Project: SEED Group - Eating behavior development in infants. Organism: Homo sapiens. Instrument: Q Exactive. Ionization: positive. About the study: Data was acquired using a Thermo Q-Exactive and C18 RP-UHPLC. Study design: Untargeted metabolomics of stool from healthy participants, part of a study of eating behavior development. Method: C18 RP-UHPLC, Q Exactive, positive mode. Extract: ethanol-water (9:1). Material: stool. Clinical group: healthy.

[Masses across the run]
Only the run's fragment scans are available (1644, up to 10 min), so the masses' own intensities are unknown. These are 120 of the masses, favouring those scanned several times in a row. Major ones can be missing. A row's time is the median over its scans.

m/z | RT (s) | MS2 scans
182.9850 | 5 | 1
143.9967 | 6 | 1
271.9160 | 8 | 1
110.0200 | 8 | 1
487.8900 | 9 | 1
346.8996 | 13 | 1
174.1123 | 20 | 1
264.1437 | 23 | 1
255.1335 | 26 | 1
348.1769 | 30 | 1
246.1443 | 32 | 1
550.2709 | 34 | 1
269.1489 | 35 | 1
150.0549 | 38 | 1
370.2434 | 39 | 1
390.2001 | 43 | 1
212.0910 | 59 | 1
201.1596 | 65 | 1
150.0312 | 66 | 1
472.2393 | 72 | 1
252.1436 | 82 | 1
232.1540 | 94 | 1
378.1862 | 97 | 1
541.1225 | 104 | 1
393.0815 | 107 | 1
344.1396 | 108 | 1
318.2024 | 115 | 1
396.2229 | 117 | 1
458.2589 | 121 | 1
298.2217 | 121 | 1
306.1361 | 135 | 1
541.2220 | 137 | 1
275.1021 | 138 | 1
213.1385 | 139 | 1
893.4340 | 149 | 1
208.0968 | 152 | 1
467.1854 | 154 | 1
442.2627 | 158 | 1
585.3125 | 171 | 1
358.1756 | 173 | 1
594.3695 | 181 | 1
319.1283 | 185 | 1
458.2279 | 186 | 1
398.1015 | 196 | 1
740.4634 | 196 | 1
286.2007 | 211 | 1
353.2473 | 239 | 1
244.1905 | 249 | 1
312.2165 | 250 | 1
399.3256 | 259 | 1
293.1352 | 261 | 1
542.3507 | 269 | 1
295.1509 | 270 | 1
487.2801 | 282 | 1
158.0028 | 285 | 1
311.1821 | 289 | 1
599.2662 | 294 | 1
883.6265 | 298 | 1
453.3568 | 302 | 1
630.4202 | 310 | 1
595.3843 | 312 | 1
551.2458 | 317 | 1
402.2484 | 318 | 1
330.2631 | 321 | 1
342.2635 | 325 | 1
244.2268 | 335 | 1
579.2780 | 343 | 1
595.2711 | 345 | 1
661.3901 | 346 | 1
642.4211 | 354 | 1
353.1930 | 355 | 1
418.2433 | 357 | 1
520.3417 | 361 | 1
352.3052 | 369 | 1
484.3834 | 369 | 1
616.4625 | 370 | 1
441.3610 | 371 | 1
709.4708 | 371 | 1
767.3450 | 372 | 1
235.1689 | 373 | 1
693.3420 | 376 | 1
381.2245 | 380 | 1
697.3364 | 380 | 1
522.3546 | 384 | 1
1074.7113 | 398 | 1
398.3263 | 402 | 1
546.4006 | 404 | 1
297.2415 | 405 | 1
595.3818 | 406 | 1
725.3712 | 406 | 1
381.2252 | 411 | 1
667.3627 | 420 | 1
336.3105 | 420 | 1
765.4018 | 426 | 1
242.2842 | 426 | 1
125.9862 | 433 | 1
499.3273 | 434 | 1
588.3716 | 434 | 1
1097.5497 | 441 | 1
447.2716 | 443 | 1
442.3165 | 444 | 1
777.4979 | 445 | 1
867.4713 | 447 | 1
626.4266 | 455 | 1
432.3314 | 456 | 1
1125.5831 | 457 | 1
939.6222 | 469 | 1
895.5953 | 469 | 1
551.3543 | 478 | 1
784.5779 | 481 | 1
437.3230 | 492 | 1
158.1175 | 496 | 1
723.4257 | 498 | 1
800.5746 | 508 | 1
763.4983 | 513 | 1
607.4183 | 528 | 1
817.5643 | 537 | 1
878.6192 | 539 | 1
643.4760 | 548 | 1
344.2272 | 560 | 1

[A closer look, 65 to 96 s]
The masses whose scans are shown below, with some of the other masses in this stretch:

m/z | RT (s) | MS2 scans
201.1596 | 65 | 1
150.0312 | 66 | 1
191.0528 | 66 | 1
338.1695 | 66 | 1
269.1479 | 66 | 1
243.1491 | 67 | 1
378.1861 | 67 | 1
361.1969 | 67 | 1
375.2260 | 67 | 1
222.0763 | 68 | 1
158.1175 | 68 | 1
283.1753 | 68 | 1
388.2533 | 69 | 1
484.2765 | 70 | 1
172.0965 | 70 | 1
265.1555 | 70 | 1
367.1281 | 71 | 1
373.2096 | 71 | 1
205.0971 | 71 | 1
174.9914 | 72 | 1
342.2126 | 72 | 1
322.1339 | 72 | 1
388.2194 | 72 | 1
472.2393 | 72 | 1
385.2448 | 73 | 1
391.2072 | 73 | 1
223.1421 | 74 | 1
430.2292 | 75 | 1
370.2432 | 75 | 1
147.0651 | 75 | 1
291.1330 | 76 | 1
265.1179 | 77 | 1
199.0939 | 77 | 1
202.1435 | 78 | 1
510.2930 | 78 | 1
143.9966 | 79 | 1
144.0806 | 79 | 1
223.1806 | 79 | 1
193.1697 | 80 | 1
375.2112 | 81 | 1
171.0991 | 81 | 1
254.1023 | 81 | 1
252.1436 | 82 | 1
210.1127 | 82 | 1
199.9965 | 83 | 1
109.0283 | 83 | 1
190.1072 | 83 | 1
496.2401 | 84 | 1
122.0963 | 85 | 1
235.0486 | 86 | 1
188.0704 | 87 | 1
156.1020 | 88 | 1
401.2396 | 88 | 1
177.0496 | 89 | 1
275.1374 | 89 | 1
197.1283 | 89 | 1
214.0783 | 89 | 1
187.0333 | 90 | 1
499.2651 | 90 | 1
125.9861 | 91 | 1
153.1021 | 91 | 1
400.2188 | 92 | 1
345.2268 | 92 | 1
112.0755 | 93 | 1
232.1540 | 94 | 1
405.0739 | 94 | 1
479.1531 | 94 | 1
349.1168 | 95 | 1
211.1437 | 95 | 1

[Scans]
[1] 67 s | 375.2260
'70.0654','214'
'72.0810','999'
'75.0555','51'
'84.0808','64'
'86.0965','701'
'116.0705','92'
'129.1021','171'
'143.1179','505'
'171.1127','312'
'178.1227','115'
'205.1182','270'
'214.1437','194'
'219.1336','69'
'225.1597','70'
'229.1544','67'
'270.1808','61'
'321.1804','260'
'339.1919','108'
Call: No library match. Formula candidates: C21H31N2O4+ 0.16. Small ions: 171.1127 C8H15N2O2+, 143.1179 C7H15N2O+, 129.1021 C6H13N2O+, 116.0705 C5H10NO2+, 86.0965 C5H12N+, 84.0808 C5H10N+, 75.0555 C2H7N2O+, 72.0810 C4H10N+, 70.0654 C4H8N+.

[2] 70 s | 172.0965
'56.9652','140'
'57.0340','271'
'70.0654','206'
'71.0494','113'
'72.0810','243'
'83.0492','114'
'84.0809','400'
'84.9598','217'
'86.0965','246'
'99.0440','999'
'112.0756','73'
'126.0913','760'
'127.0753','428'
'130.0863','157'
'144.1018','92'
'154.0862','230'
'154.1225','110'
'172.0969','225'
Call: Likely formula C8H13NO3 ([M+H]+, ion C8H14NO3+). Confidence 0.84.
Peaks:
  57.0340 = C3H5O+
  70.0654 = C4H8N+
  71.0494 = C4H7O+
  72.0810 = C4H10N+
  83.0492 = C5H7O+ (C3H7NO2 lost)
  84.0809 = C5H10N+ (C3H4O3 lost)
  86.0965 = C5H12N+ (C3H2O3 lost)
  99.0440 = C5H7O2+ (C3H7NO lost)
  112.0756 = C6H10NO+ (C2H4O2 lost)
  126.0913 = C7H12NO+ (CH2O2 lost)
  127.0753 = C7H11O2+ (CH3NO lost)
  130.0863 = C6H12NO2+ (C2H2O lost)
  144.1018 = C7H14NO2+ (CO lost)
  154.0862 = C8H12NO2+ (H2O lost)
  172.0969 = C8H14NO3+ (precursor)

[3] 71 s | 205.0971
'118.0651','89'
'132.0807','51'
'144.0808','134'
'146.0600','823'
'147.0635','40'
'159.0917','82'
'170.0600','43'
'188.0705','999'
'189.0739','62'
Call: Neutral formula C11H12N2O2 ([M+H]+); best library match Tryptophan, SMILES NC(Cc1c[nH]c2ccccc12)C(=O)O. Ambiguous: O=C(O)CNCc1c[nH]c2ccccc12 fits too.
Peaks:
  118.0651 = C8H8N+ (C3H5NO2 lost)
  132.0807 = C9H10N+ (C2H3NO2 lost)
  144.0808 = C10H10N+ (CH3NO2 lost)
  146.0600 = C9H8NO+ (C2H5NO lost)
  159.0917 = C10H11N2+ (CH2O2 lost)
  170.0600 = C11H8NO+ (H2O + NH3 lost)
  188.0705 = C11H10NO2+ (NH3 lost)

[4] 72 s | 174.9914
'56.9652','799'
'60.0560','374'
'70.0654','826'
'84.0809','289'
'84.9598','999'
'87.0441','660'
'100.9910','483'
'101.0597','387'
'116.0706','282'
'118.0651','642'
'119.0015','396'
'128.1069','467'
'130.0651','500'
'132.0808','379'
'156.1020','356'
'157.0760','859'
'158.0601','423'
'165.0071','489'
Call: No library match. No confident formula. Neutral losses: C2H2O3 to 100.9910.

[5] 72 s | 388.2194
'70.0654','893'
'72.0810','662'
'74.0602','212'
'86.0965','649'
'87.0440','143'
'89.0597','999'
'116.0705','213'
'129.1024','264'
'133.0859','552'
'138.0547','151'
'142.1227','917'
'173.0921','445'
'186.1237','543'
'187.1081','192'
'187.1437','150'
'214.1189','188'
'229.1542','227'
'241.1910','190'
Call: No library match. No confident formula. Small ions: 173.0921 C7H13N2O3+, 142.1227 C8H16NO+, 138.0547 C7H8NO2+, 129.1024 C6H13N2O+, 116.0705 C5H10NO2+, 89.0597 C4H9O2+, 87.0440 C4H7O2+, 86.0965 C5H12N+, 74.0602 C3H8NO+, 72.0810 C4H10N+, 70.0654 C4H8N+.

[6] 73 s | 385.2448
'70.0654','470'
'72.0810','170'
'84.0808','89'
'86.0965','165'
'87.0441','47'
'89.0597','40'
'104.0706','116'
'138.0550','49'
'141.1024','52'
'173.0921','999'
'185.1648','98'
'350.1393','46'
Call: Likely formula C18H32N4O5 ([M+H]+, ion C18H33N4O5+). Confidence 0.90.
Structure candidates for C18H32N4O5 [M+H]+, most likely first:
  CC(C)CC(NC(=O)C(N)C(C)C)C(=O)N1CCCC1C(=O)NCC(=O)O, p=0.11
  CCC(C)C(NC(=O)C(N)C(C)C)C(=O)N1CCCC1C(=O)NCC(=O)O (in silico), p=0.04
  none of these, p=0.85
Peaks:
  70.0654 = C4H8N+
  72.0810 = C4H10N+
  84.0808 = C5H10N+
  86.0965 = C5H12N+
  87.0441 = C4H7O2+
  104.0706 = C4H10NO2+
  138.0550 = C7H8NO2+
  141.1024 = C7H13N2O+
  173.0921 = C7H13N2O3+
  185.1648 = C10H21N2O+

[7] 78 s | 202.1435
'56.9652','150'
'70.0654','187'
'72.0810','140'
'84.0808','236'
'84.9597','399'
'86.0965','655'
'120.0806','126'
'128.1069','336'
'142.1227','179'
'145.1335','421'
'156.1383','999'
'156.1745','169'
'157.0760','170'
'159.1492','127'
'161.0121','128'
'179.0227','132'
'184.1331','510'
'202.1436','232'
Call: Likely formula C10H19NO3 ([M+H]+, ion C10H20NO3+). Confidence 0.96. Likely class: Carboxylic acids and derivatives.
Peaks:
  70.0654 = C4H8N+
  72.0810 = C4H10N+
  84.0808 = C5H10N+
  86.0965 = C5H12N+
  120.0806 = C8H10N+
  128.1069 = C7H14NO+ (C3H6O2 lost)
  142.1227 = C8H16NO+ (C2H4O2 lost)
  156.1383 = C9H18NO+ (CH2O2 lost)
  184.1331 = C10H18NO2+ (H2O lost)
  202.1436 = C10H20NO3+ (precursor)

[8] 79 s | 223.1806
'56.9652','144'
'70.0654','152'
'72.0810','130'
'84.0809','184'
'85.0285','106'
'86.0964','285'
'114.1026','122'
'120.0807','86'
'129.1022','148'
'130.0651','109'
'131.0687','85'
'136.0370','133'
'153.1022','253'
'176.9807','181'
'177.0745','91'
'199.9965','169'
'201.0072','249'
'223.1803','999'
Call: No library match. No confident formula. Small ions: 153.1022 C8H13N2O+, 129.1022 C6H13N2O+, 120.0807 C8H10N+, 86.0964 C5H12N+, 84.0809 C5H10N+, 72.0810 C4H10N+, 70.0654 C4H8N+.

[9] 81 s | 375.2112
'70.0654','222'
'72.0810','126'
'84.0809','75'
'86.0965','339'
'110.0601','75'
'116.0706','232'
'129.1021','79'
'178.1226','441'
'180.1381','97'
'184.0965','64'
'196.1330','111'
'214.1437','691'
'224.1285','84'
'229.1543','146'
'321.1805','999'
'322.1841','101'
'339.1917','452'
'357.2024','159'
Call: Likely formula C17H30N2O7 ([M+H]+, ion C17H31N2O7+). Confidence 0.96. Likely class: Carboxylic acids and derivatives.
Peaks:
  70.0654 = C4H8N+
  72.0810 = C4H10N+
  84.0809 = C5H10N+
  86.0965 = C5H12N+
  110.0601 = C6H8NO+
  116.0706 = C5H10NO2+
  129.1021 = C6H13N2O+
  178.1226 = C11H16NO+
  180.1381 = C11H18NO+
  184.0965 = C9H14NO3+
  196.1330 = C11H18NO2+
  214.1437 = C11H20NO3+
  224.1285 = C12H18NO3+
  229.1543 = C11H21N2O3+
  321.1805 = C17H25N2O4+ (3 H2O lost)
  339.1917 = C17H27N2O5+ (2 H2O lost)
  357.2024 = C17H29N2O6+ (H2O lost)

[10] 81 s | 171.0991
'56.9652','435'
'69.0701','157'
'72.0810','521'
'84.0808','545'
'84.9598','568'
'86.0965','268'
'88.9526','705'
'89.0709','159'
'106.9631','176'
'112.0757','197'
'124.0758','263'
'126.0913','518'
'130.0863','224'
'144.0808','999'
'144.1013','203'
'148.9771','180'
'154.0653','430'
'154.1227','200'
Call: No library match. No confident formula. Small ions: 130.0863 C6H12NO2+, 126.0913 C7H12NO+, 124.0758 C7H10NO+, 112.0757 C6H10NO+.

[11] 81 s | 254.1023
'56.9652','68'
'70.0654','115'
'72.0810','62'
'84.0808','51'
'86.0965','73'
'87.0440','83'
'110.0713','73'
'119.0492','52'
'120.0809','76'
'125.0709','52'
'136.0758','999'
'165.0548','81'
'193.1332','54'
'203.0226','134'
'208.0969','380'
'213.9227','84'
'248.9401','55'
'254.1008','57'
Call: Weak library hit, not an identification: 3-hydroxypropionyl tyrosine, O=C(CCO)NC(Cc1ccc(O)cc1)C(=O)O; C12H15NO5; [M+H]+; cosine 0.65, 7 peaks. Formula candidates: C12H16NO5+ 0.79. The first would be C12H15NO5 as [M+H]+. Under C12H16NO5+: assigned ions: 208.0969 C11H14NO3+, 165.0548 C9H9O3+, 136.0758 C8H10NO+, 120.0809 C8H10N+, 119.0492 C8H7O+, 87.0440 C4H7O2+, 86.0965 C5H12N+, 84.0808 C5H10N+, 72.0810 C4H10N+, 70.0654 C4H8N+. Neutral losses: CH2O2 to 208.0969.

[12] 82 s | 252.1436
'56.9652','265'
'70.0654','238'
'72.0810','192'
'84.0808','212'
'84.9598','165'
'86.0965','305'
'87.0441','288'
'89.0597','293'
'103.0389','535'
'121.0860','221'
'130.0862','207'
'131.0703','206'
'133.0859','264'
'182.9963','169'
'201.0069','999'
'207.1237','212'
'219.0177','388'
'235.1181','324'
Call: Best ion formula, uncertain: C10H22NO6+. This scan alone may not settle the call. Confidence 0.87.
Peaks:
  87.0441 = C4H7O2+
  89.0597 = C4H9O2+
  103.0389 = C4H7O3+
  121.0860 = C5H13O3+
  131.0703 = C6H11O3+
  235.1181 = C10H19O6+ (NH3 lost)

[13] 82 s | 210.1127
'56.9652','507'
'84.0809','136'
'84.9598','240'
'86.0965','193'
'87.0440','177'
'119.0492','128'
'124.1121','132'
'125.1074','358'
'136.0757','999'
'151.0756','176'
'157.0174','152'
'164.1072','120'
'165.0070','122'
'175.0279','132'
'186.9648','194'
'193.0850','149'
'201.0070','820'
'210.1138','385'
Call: Tentatively Tyrosine ethyl ester, CCOC(=O)C(N)Cc1ccc(O)cc1 or a related isomer (C11H15NO3, [M+H]+).

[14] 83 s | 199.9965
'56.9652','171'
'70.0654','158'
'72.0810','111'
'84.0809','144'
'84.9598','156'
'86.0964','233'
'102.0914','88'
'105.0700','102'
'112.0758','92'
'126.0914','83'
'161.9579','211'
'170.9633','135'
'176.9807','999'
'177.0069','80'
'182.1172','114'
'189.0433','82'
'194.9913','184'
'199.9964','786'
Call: Reads as iron adduct ion (FeC2H9N4O2Na+). Confidence 0.93.

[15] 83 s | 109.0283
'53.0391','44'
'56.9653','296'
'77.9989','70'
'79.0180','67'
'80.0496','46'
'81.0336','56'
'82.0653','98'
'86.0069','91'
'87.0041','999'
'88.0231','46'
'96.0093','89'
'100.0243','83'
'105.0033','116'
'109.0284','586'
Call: Best ion formula, uncertain: C6H5O2+. Possibly formed in the source. Some main peaks are unassigned, so the spectrum may be mixed.

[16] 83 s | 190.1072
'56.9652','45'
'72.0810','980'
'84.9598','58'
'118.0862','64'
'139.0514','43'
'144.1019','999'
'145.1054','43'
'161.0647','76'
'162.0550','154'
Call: Composition C8H16NO4+; not identified further. Confidence 1.00. Likely class: Carboxylic acids and derivatives.
Peaks:
  72.0810 = C4H10N+
  118.0862 = C5H12NO2+ (C3H4O2 lost)
  144.1019 = C7H14NO2+ (CH2O2 lost)

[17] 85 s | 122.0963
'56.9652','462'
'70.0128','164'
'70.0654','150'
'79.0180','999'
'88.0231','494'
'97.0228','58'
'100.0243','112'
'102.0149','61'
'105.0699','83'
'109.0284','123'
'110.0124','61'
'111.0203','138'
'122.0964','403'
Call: Composition C8H12N+; not identified further. This scan alone may not settle the call. Some main peaks are unassigned, so the spectrum may be mixed.

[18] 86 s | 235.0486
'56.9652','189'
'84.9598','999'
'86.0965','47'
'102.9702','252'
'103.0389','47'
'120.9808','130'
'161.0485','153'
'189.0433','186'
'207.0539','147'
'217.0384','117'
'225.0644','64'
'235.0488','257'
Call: Reads as calcium adduct ion (CaC7H15O6+). Confidence 0.77.

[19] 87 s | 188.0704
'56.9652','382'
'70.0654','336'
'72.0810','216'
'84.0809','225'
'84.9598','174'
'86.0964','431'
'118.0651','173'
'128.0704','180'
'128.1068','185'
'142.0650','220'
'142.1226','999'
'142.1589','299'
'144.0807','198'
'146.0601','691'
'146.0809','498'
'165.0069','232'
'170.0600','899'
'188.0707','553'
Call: Best ion formula, uncertain: C11H10NO2+.

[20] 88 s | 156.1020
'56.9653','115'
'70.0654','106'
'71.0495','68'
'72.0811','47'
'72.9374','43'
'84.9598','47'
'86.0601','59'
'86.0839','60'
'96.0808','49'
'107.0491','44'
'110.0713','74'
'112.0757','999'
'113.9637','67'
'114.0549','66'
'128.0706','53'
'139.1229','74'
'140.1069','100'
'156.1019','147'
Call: Composition C8H14NO2+; not identified further. Confidence 0.99.
Peaks:
  70.0654 = C4H8N+ (C4H6O2 lost)
  71.0495 = C4H7O+ (C4H7NO lost)
  72.0811 = C4H10N+ (C4H4O2 lost)
  86.0601 = C4H8NO+ (C4H6O lost)
  96.0808 = C6H10N+ (C2H4O2 lost)
  107.0491 = C7H7O+
  112.0757 = C6H10NO+ (C2H4O lost)
  114.0549 = C5H8NO2+ (C3H6 lost)
  128.0706 = C6H10NO2+ (C2H4 lost)
  156.1019 = C8H14NO2+ (precursor)

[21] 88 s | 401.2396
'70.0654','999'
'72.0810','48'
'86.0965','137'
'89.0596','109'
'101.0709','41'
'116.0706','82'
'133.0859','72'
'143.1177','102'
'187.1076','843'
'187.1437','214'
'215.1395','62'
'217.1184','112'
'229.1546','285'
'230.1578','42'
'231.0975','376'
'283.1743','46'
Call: Likely formula C18H32N4O6 ([M+H]+, ion C18H33N4O6+). Confidence 0.99. Likely class: Polypeptides.
Peaks:
  70.0654 = C4H8N+
  72.0810 = C4H10N+
  86.0965 = C5H12N+
  89.0596 = C4H9O2+
  101.0709 = C4H9N2O+
  116.0706 = C5H10NO2+
  143.1177 = C7H15N2O+
  187.1076 = C8H15N2O3+
  187.1437 = C9H19N2O2+
  215.1395 = C10H19N2O3+
  217.1184 = C9H17N2O4+
  229.1546 = C11H21N2O3+
  231.0975 = C9H15N2O5+

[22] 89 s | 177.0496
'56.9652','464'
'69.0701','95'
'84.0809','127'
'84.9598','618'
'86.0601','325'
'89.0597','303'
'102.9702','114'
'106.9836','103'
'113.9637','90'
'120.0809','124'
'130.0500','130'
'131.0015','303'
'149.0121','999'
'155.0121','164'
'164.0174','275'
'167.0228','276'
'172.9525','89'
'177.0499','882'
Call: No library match. No confident formula. Small ions: 130.0500 C5H8NO3+.

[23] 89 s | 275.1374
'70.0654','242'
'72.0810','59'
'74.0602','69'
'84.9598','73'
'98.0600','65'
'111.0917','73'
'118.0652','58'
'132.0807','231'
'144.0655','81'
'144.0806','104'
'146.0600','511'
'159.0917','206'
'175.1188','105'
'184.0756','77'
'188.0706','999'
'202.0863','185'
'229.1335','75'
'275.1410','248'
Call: Reads as calcium adduct ion (CaC9H26NO4Na+). Confidence 0.53.

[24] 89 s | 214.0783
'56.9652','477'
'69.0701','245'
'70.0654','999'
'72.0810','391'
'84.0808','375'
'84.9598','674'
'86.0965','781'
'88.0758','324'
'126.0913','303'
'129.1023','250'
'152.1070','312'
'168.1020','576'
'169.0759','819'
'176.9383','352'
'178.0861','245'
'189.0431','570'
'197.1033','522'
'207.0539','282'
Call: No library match. No confident formula. Small ions: 152.1070 C9H14NO+, 88.0758 C4H10NO+.

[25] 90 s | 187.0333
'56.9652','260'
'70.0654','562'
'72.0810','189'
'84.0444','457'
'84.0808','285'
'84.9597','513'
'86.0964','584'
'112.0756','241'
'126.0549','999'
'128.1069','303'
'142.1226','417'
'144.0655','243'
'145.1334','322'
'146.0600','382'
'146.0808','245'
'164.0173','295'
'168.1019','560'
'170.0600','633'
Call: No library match. No confident formula. Small ions: 84.0444 C4H6NO+.

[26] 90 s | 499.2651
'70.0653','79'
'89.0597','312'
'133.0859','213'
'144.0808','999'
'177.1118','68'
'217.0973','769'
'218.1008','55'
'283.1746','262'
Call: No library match. Formula candidates: C24H39N2O9+ 0.51. Under C24H39N2O9+: peaks explained: 283.1746 C12H27O7+, 217.0973 C12H13N2O2+, 177.1118 C8H17O4+, 144.0808 C10H10N+, 89.0597 C4H9O2+, 70.0653 C4H8N+.

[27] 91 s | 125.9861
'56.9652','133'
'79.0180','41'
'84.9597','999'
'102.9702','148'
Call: Reads as calcium adduct ion (CaC3H4NO2+). Confidence 0.65.

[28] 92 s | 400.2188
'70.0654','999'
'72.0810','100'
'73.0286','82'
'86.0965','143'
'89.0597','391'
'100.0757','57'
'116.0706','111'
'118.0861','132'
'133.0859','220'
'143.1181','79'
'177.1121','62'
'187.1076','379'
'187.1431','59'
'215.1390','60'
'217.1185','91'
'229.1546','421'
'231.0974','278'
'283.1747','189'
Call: Best ion formula, uncertain: C17H30N5O6+. Confidence 0.63.
Peaks:
  70.0654 = C4H8N+
  72.0810 = C4H10N+
  73.0286 = C3H5O2+
  86.0965 = C5H12N+
  89.0597 = C4H9O2+
  100.0757 = C5H10NO+
  116.0706 = C5H10NO2+
  118.0861 = C5H12NO2+
  143.1181 = C7H15N2O+
  177.1121 = C8H17O4+
  187.1076 = C8H15N2O3+
  187.1431 = C9H19N2O2+
  215.1390 = C10H19N2O3+
  217.1185 = C9H17N2O4+
  229.1546 = C11H21N2O3+
  231.0974 = C9H15N2O5+

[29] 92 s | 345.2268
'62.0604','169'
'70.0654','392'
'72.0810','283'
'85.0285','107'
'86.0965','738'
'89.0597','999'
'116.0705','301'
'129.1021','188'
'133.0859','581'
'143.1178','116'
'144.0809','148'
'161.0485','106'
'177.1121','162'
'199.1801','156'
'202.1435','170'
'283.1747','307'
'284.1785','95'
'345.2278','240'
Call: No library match. No confident formula. Small ions: 144.0809 C10H10N+, 143.1178 C7H15N2O+, 129.1021 C6H13N2O+, 116.0705 C5H10NO2+, 89.0597 C4H9O2+, 86.0965 C5H12N+, 85.0285 C4H5O2+, 72.0810 C4H10N+, 70.0654 C4H8N+, 62.0604 C2H8NO+.

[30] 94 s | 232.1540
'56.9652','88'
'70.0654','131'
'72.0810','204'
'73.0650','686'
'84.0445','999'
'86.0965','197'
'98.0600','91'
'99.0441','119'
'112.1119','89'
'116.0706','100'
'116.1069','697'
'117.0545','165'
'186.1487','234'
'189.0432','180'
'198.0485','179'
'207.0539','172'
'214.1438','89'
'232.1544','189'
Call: Composition C11H22NO4+; not identified further. Confidence 1.00. Likely class: Carboxylic acids and derivatives.
Peaks:
  70.0654 = C4H8N+
  72.0810 = C4H10N+
  73.0650 = C4H9O+
  84.0445 = C4H6NO+
  86.0965 = C5H12N+
  98.0600 = C5H8NO+
  99.0441 = C5H7O2+
  112.1119 = C7H14N+
  116.0706 = C5H10NO2+
  116.1069 = C6H14NO+
  117.0545 = C5H9O3+
  186.1487 = C10H20NO2+ (CH2O2 lost)
  214.1438 = C11H20NO3+ (H2O lost)
  232.1544 = C11H22NO4+ (precursor)

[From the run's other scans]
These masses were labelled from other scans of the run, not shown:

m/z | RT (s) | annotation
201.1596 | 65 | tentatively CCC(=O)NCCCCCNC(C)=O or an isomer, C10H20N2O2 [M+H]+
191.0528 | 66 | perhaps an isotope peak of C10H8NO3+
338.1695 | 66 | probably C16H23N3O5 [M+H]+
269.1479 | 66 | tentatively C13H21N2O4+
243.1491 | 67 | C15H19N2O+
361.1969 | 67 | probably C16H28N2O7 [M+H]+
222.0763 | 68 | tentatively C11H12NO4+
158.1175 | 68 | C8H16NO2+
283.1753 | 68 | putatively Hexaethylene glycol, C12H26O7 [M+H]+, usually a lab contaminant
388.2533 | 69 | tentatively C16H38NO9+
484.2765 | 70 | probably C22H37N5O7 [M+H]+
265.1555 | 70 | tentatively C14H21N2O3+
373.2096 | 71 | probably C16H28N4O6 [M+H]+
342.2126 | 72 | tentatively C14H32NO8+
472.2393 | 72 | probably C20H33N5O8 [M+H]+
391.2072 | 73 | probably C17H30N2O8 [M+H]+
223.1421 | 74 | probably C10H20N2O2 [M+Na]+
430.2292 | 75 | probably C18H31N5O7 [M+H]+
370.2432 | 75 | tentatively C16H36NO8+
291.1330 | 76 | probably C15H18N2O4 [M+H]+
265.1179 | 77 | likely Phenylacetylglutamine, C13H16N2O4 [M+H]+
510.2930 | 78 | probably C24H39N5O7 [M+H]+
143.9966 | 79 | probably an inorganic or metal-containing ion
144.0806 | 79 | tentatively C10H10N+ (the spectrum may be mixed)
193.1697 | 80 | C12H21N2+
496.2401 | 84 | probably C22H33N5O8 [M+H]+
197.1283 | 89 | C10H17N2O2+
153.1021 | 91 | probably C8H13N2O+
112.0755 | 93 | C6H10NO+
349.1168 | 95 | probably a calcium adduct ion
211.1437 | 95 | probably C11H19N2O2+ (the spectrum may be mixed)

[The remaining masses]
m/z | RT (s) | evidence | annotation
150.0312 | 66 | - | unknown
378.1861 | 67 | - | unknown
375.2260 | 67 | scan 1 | unknown
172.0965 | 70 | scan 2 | probably C8H13NO3 [M+H]+
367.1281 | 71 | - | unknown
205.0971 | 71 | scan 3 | putatively Tryptophan or an isomer, C11H12N2O2 [M+H]+
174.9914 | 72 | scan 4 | unknown
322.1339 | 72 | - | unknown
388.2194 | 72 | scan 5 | unknown
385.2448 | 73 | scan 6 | probably C18H32N4O5 [M+H]+
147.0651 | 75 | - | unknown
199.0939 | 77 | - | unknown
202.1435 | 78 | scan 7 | probably C10H19NO3 [M+H]+
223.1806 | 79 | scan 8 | unknown
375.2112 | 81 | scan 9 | probably C17H30N2O7 [M+H]+
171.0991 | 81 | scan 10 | unknown
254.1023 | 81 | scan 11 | unknown
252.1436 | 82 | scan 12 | tentatively C10H22NO6+
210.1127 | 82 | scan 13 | tentatively Tyrosine ethyl ester or an isomer, C11H15NO3 [M+H]+
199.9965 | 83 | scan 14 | probably an iron adduct ion
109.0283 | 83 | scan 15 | tentatively C6H5O2+ (the spectrum may be mixed)
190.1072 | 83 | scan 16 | C8H16NO4+
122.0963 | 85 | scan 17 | probably C8H12N+ (the spectrum may be mixed)
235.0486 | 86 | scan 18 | probably a calcium adduct ion
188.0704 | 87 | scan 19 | tentatively C11H10NO2+
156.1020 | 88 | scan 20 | C8H14NO2+
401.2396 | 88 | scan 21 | probably C18H32N4O6 [M+H]+
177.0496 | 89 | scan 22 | unknown
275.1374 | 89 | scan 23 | probably a calcium adduct ion
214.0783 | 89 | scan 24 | unknown
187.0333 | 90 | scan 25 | unknown
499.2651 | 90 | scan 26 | unknown
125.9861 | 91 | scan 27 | probably a calcium adduct ion
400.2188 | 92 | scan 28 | tentatively C17H30N5O6+
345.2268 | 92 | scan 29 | unknown
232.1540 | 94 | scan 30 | C11H22NO4+
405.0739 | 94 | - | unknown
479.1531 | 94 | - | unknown